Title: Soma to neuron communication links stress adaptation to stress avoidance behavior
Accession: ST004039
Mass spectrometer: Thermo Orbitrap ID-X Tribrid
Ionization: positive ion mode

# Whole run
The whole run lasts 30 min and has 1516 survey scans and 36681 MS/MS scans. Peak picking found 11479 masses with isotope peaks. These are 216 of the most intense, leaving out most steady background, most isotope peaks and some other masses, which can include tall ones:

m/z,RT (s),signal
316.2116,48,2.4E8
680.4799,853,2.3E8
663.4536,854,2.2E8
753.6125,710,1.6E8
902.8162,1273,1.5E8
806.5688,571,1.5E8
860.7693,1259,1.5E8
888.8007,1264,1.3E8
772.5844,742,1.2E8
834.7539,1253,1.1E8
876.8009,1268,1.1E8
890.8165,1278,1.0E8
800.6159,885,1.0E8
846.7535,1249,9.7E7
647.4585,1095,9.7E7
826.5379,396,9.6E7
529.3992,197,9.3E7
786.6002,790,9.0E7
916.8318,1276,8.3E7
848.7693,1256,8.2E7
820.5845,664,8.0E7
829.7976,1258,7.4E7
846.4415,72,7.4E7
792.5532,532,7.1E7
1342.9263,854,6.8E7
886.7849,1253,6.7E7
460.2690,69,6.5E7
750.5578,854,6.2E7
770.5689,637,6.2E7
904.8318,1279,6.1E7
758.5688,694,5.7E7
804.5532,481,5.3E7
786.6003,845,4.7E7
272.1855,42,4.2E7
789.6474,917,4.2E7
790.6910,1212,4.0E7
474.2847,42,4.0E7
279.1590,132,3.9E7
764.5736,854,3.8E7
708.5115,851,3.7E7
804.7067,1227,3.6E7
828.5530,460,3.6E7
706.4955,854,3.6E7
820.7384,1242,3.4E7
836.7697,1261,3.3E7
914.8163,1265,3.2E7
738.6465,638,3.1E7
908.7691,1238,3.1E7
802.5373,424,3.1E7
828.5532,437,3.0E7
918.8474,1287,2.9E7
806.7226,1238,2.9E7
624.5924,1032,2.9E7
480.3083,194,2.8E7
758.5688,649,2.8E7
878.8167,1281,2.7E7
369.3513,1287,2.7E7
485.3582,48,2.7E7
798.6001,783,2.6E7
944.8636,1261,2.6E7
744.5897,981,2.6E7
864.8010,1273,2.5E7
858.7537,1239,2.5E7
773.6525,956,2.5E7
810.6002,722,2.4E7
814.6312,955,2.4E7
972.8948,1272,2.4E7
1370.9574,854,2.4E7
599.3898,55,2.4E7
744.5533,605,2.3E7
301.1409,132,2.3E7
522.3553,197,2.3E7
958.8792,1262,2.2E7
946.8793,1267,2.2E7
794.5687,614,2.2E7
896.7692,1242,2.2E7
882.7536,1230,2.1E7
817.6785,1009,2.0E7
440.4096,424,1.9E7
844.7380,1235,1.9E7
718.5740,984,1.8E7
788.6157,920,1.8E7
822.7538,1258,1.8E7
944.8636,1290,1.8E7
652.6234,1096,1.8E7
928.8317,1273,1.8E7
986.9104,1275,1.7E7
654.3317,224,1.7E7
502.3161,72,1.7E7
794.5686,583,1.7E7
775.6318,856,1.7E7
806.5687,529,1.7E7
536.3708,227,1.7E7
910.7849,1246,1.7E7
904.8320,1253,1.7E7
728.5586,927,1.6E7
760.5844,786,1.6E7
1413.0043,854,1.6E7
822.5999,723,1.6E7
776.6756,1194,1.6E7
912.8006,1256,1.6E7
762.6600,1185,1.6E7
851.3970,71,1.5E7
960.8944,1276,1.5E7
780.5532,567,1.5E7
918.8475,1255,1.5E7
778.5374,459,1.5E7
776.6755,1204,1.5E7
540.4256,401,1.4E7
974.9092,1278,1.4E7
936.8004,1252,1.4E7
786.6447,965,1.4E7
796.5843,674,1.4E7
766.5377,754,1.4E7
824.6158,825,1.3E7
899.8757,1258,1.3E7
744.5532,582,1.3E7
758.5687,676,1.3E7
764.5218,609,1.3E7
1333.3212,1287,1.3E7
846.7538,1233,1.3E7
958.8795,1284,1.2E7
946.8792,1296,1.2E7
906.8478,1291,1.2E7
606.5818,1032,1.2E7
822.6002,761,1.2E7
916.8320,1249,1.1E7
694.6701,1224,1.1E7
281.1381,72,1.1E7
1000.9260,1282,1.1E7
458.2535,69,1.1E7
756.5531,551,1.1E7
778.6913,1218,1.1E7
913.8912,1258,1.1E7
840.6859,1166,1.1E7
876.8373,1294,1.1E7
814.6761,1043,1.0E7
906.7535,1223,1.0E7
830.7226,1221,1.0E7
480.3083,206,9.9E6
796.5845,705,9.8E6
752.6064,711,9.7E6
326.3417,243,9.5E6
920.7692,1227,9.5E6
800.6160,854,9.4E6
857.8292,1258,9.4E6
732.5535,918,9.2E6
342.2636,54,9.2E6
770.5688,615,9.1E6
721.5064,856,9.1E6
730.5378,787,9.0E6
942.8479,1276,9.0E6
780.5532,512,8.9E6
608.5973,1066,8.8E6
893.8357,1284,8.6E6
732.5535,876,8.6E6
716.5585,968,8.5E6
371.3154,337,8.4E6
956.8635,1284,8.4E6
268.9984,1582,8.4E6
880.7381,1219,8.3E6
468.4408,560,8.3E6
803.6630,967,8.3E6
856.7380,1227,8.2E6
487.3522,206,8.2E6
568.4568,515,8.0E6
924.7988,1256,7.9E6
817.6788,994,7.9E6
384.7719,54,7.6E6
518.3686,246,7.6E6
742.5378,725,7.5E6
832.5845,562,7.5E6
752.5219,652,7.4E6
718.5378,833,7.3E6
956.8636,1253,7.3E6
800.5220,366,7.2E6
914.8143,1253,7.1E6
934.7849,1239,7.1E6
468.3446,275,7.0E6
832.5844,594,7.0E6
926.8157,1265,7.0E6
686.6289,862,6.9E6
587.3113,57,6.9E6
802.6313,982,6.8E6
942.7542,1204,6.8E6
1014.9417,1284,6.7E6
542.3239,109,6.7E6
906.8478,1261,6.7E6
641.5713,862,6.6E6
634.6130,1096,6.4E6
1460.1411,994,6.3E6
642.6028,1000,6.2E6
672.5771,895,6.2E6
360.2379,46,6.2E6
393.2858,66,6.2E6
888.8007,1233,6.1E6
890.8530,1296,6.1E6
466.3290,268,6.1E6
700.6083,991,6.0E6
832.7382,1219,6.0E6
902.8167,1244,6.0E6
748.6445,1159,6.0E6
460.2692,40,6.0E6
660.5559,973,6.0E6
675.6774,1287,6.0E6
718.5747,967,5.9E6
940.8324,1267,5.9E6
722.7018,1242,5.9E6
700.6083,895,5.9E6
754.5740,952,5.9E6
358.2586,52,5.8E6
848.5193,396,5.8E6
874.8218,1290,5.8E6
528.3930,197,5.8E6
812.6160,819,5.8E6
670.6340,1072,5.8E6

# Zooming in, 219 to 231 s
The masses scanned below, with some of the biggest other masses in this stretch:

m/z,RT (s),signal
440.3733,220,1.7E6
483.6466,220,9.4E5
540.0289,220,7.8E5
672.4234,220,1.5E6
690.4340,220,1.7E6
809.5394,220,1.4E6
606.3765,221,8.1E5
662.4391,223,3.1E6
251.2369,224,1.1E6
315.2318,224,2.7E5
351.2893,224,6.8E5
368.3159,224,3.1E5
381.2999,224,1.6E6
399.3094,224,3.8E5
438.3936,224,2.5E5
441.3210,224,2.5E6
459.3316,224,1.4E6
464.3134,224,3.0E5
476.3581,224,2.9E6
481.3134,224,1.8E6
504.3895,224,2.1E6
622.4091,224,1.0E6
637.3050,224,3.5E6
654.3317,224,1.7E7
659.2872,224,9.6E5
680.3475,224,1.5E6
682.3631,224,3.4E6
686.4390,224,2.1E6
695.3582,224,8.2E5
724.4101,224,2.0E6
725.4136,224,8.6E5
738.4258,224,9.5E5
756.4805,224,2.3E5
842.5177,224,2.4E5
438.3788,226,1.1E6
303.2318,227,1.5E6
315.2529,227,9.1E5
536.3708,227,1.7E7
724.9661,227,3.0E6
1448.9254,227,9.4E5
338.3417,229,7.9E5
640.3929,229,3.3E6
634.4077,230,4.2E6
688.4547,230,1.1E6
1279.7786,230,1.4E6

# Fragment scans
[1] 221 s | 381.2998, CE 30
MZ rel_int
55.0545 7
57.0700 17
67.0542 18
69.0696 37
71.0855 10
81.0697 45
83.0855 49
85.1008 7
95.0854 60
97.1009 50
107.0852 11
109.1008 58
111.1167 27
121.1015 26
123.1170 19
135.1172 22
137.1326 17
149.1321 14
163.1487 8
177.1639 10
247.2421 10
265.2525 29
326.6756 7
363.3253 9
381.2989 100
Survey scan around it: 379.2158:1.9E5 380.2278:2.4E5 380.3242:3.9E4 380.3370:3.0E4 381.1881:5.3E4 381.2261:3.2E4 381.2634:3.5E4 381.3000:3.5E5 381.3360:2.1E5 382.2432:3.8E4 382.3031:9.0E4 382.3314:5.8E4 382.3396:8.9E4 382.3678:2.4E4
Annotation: Composition C23H41O4+; not identified further. (p = 1.00). Class: Glycerolipids.
Fragment ions: 55.0545 C4H7+; 57.0700 C4H9+; 67.0542 C5H7+; 69.0696 C5H9+; 71.0855 C5H11+; 81.0697 C6H9+; 83.0855 C6H11+; 85.1008 C6H13+; 95.0854 C7H11+; 97.1009 C7H13+; 107.0852 C8H11+; 109.1008 C8H13+; 111.1167 C8H15+; 121.1015 C9H13+; 123.1170 C9H15+; 135.1172 C10H15+; 137.1326 C10H17+; 149.1321 C11H17+; 163.1487 C12H19+; 177.1639 C13H21+; 247.2421 C18H31+; 265.2525 C18H33O+; 381.2989 C23H41O4+ precursor

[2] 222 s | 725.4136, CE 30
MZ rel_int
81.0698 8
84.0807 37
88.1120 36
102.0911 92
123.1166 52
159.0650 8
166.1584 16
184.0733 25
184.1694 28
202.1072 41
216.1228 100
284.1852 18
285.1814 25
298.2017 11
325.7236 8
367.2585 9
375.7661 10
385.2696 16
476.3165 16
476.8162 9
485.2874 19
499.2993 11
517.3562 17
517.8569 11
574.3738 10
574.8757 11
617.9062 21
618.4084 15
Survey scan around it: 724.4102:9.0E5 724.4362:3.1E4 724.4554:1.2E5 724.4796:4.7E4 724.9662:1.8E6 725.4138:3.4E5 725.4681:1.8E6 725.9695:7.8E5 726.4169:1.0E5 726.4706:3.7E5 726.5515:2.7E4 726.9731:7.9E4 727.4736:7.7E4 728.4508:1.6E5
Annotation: Fragments with one fitting formula: 166.1584 C11H20N+, 159.0650 C7H11O4+, 123.1166 C9H15+, 102.0911 C5H12NO+, 88.1120 C5H14N+, 84.0807 C5H10N+, 81.0698 C6H9+. Often a marker: 84.0807 (lysine or pipecolate immonium); isomers are possible. Formula candidates: C37H62N2O10P+, score 0.22. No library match. The spectrum may be mixed.

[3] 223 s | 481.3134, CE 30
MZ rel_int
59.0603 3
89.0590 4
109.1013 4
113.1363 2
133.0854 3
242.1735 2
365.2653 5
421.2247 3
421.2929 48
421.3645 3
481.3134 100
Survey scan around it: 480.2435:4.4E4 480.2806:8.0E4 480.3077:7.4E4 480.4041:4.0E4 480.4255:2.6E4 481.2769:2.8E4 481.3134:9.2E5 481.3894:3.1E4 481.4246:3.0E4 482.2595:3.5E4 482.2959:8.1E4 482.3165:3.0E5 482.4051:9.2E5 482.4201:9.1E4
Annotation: Likely formula C25H46O7 ([M+Na]+, ion C25H46NaO7+). (p = 0.97).
Fragment ions: 109.1013 C8H13+; 365.2653 C20H38NaO4+; 481.3134 C25H46NaO7+ precursor

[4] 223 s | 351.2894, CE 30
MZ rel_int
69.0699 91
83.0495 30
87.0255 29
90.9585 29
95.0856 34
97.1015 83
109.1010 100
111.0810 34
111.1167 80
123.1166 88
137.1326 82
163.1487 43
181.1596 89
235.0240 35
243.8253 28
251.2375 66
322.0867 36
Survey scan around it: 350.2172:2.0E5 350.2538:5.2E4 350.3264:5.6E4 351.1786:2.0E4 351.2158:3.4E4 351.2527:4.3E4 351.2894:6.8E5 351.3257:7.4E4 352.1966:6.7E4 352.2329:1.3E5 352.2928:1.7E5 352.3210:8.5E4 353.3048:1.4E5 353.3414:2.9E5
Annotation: Composition C22H39O3+; not identified further. (p = 1.00).
Fragment ions: 69.0699 C5H9+; 83.0495 C5H7O+; 95.0856 C7H11+; 97.1015 C7H13+; 109.1010 C8H13+; 111.0810 C7H11O+; 111.1167 C8H15+; 123.1166 C9H15+; 137.1326 C10H17+; 163.1487 C12H19+

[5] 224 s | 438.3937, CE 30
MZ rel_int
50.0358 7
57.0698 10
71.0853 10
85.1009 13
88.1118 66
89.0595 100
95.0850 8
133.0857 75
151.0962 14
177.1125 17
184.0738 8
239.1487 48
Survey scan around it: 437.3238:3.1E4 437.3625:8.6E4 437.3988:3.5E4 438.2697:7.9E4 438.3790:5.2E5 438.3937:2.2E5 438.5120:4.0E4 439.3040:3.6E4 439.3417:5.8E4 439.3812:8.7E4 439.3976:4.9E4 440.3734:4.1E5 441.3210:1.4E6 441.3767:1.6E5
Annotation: Tentative composition C27H52NO3+. The call may need more than this one scan. (p = 0.75) The spectrum may be mixed.
Possible structures for C27H51NO3 [M+H]+ (probability): CCCCCCCCCCCCCCCCCC(=O)NCC1(CC(=O)O)CCCCC1 (in silico), p=15%; something else, p=85%
Fragment ions: 57.0698 C4H9+; 71.0853 C5H11+; 85.1009 C6H13+; 88.1118 C5H14N+; 95.0850 C7H11+

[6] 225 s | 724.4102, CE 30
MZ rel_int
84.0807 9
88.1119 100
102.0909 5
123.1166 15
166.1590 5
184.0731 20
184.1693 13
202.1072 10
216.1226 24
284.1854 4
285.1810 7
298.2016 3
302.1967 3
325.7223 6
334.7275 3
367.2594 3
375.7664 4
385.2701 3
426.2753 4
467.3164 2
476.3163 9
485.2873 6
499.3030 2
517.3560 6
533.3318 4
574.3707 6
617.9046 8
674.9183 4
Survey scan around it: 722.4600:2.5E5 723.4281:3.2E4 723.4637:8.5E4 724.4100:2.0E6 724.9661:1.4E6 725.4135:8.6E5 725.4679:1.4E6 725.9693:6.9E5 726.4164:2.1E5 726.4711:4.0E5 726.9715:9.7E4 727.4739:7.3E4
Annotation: Fragments with one fitting formula: 123.1166 C9H15+, 102.0909 C5H12NO+, 88.1119 C5H14N+, 84.0807 C5H10N+. Formula: undetermined. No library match.

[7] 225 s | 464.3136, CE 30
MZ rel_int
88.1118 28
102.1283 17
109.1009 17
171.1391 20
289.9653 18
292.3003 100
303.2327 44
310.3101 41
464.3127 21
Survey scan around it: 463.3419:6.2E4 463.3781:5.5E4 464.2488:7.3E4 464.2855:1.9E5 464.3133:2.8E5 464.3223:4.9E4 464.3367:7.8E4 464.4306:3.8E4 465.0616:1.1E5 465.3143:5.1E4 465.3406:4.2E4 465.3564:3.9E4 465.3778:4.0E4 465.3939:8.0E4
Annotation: A weak lead: LPE O-18:2, C23H46NO6P, [M+H]+. A better scan would help confirm this. (p = 0.50) The spectrum may be mixed.
Fragment ions: 88.1118 C5H14N+; 102.1283 C6H16N+; 109.1009 C8H13+; 292.3003 C20H38N+; 310.3101 C20H40NO+; 464.3127 C23H47NO6P+ precursor

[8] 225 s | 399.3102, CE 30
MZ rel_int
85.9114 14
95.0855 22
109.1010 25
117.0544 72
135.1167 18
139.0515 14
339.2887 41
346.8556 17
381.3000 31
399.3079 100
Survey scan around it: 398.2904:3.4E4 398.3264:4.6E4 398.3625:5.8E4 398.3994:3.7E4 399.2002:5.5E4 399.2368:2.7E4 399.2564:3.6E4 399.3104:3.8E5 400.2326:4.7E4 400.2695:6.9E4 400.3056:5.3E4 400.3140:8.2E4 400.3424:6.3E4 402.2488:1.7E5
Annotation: Tentative composition C23H43O5+.
Fragment ions: 95.0855 C7H11+; 109.1010 C8H13+; 117.0544 C5H9O3+; 135.1167 C10H15+; 339.2887 C21H39O3+ loss of C2H4O2; 381.3000 C23H41O4+ loss of H2O; 399.3079 C23H43O5+ precursor

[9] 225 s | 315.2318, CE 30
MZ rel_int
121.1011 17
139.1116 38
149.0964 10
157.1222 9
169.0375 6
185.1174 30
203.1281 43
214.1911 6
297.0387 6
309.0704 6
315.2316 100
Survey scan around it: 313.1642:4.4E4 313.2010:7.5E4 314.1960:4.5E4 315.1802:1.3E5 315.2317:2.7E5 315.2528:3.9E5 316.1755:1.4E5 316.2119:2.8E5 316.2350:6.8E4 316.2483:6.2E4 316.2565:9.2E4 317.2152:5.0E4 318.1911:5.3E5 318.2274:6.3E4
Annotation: Tentative composition C21H31O2+. A better scan would help confirm this. The spectrum may be mixed.

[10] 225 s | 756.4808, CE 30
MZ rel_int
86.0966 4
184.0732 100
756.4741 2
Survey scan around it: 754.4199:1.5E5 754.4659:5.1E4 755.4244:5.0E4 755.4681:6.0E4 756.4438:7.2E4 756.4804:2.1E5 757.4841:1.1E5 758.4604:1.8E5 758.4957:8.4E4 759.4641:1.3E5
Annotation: Probably PS 34:4, C40H70NO10P, as [M+H]+. (p = 0.72).
Fragment ions: 184.0732 C5H15NO4P+; 756.4741 C40H71NO10P+ precursor

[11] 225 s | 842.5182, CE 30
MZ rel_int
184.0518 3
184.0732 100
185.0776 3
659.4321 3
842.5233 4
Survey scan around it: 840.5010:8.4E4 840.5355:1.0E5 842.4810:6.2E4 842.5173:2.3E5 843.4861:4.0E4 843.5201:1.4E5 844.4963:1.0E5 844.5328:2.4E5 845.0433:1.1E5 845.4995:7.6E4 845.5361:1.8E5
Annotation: Tentative composition C44H77NO12P+. (p = 0.58).
Possible structures for C44H76NO12P [M+H]+ (probability): CCCCCC(O)C=CC1C(O)CC(O)C1CC=CCC(=O)OCC(COP(=O)([O-])OCC[N+](C)(C)C)OC(=O)CCCCCCCCc1oc(CCC)c(C)c1C, p=13%; CCCCCC(O)C=CC1C(O)CC(O)C1CC=CCC(=O)OC(COC(=O)CCCCCCCCc1oc(CCC)c(C)c1C)COP(=O)([O-])OCC[N+](C)(C)C, p=11%; something else, p=76%
Fragment ions: 184.0732 C5H15NO4P+; 842.5233 C44H77NO12P+ precursor

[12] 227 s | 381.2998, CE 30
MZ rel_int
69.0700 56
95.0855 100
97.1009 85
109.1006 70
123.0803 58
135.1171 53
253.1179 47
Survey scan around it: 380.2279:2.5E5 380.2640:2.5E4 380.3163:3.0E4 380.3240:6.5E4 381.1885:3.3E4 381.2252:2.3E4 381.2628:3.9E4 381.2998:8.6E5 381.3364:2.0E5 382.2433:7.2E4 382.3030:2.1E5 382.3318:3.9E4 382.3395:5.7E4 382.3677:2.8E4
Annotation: Tentative composition C23H41O4+. (p = 0.81).
Fragment ions: 69.0700 C5H9+; 95.0855 C7H11+; 97.1009 C7H13+; 109.1006 C8H13+; 123.0803 C8H11O+; 135.1171 C10H15+

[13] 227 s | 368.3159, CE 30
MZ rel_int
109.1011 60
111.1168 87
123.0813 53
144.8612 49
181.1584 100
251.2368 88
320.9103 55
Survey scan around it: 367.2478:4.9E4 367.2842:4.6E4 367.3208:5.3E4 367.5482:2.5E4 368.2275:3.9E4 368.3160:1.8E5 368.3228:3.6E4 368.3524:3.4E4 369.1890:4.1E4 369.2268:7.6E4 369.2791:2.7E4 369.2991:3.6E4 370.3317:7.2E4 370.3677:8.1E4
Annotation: Tentative composition C22H42NO3+. (p = 0.82).
Fragment ions: 109.1011 C8H13+; 111.1168 C8H15+; 181.1584 C12H21O+; 251.2368 C17H31O+

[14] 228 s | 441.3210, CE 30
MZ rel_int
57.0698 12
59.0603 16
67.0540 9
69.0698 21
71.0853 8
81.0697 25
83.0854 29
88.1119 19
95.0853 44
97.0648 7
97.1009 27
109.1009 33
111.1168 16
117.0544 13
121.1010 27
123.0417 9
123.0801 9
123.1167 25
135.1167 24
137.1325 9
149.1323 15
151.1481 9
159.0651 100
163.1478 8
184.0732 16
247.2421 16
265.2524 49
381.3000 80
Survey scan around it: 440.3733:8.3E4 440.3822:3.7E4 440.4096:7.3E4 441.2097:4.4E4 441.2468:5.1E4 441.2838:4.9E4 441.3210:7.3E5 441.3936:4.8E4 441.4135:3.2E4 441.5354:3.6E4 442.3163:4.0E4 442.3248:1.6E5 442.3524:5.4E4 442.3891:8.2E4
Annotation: Likely formula C25H44O6 ([M+H]+, ion C25H45O6+). (p = 0.96). Class: Glycerolipids.
Fragment ions: 57.0698 C4H9+; 67.0540 C5H7+; 69.0698 C5H9+; 71.0853 C5H11+; 81.0697 C6H9+; 83.0854 C6H11+; 95.0853 C7H11+; 97.0648 C6H9O+; 97.1009 C7H13+; 109.1009 C8H13+; 111.1168 C8H15+; 117.0544 C5H9O3+; 121.1010 C9H13+; 123.0801 C8H11O+; 123.1167 C9H15+; 135.1167 C10H15+; 137.1325 C10H17+; 149.1323 C11H17+; 151.1481 C11H19+; 159.0651 C7H11O4+; 163.1478 C12H19+; 247.2421 C18H31+; 265.2524 C18H33O+; 381.3000 C23H41O4+ loss of C2H4O2

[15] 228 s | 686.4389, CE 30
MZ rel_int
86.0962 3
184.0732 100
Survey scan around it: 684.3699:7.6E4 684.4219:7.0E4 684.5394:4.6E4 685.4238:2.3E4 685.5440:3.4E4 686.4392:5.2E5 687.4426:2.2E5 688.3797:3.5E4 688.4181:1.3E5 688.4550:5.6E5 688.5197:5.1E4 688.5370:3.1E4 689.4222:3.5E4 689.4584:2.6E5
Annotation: Probably PS O-30:4, C36H64NO9P, as [M+H]+. (p = 0.85).
Fragment ions: 184.0732 C5H15NO4P+

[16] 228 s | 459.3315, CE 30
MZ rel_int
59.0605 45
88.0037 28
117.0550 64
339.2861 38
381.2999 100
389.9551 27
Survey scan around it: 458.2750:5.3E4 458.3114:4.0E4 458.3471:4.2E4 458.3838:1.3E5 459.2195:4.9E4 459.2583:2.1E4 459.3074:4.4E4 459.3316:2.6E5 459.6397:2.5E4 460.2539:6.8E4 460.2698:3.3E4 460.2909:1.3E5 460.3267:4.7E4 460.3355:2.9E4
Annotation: Appears at about the same time as scan 3, and the two masses fit one molecule, C25H46O7, as [M+Na]+ there and [M+H]+ here. The ion is then C25H47O7+.
Fragment ions: 117.0550 C5H9O3+; 381.2999 C23H41O4+ loss of C2H6O3

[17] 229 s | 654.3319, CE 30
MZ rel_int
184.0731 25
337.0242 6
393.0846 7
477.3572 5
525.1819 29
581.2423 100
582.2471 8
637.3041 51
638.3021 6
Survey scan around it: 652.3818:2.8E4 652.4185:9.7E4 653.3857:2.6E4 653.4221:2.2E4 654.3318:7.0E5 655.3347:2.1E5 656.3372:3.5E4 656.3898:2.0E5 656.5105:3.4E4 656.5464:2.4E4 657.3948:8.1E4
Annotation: Tentative composition C33H54NO8P2+. (p = 0.58).
Fragment ions: 184.0731 C5H15NO4P+; 393.0846 C15H23O8P2+; 477.3572 C29H49O5+; 581.2423 C29H43O8P2+ loss of C4H11N; 637.3041 C33H51O8P2+ loss of NH3

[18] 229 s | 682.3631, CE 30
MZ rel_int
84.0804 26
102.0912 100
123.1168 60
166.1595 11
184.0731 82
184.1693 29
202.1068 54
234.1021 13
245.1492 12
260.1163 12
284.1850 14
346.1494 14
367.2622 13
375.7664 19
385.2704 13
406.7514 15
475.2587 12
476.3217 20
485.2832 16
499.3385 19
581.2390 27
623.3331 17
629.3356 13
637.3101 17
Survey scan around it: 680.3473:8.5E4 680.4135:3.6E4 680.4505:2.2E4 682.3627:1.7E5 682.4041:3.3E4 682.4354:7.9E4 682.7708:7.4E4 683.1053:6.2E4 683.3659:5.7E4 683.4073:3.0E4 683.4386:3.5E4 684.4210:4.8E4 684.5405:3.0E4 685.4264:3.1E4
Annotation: Fragments with one fitting formula: 123.1168 C9H15+, 102.0912 C5H12NO+, 84.0804 C5H10N+. Often a marker: 84.0804 (lysine or pipecolate immonium); isomers are possible. Formula: undetermined. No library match. The spectrum may be mixed.

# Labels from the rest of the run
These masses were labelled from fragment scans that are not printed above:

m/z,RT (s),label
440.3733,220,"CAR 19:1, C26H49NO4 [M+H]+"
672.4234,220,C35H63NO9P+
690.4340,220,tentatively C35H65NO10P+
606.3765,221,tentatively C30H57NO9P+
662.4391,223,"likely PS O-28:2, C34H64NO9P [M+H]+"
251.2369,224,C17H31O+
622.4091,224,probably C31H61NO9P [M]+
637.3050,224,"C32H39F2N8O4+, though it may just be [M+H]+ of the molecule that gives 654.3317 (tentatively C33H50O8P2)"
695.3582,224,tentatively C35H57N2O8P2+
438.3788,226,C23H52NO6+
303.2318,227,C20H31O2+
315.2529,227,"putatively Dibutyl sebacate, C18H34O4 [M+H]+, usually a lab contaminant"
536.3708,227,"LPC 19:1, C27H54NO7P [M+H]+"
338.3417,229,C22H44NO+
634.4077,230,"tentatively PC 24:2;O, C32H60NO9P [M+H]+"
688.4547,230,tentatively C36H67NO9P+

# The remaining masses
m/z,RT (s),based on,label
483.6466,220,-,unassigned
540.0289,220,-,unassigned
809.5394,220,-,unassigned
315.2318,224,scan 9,tentatively C21H31O2+ (the spectrum may be mixed)
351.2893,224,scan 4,C22H39O3+
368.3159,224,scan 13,tentatively C22H42NO3+
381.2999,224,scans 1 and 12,C23H41O4+
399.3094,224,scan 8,tentatively C23H43O5+
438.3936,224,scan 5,tentatively C27H52NO3+ (the spectrum may be mixed)
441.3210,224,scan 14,probably C25H44O6 [M+H]+
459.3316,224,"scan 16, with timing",probably [M+H]+ of the molecule that gives 481.3134 (C25H46O7)
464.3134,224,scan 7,"tentatively LPE O-18:2, C23H46NO6P [M+H]+ (the spectrum may be mixed)"
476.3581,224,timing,probably [M+NH4]+ of the molecule that gives 481.3134 (C25H46O7)
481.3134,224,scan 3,probably C25H46O7 [M+Na]+
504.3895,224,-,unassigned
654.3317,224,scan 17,"tentatively C33H54NO8P2+, which with 659.2872 fits [M+NH4]+ of C33H50O8P2"
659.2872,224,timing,probably [M+Na]+ of the molecule that gives 654.3317 (tentatively C33H50O8P2)
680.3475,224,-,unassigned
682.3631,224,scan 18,unassigned
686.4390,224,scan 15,"likely PS O-30:4, C36H64NO9P [M+H]+"
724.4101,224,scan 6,unassigned
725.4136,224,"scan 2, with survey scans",probably an isotope peak of 724.4101
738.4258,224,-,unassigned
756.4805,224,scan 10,"likely PS 34:4, C40H70NO10P [M+H]+"
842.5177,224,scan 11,tentatively C44H77NO12P+
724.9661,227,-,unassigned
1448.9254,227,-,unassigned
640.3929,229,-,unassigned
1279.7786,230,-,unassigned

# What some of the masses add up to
- At 224 s, 3 masses probably come from one molecule, C25H46O7: 481.3134 [M+Na]+, 459.3316 [M+H]+ and 476.3581 [M+NH4]+.
- At 224 s, 2 masses probably come from one molecule, C33H50O8P2: 654.3317 [M+NH4]+ and 659.2872 [M+Na]+.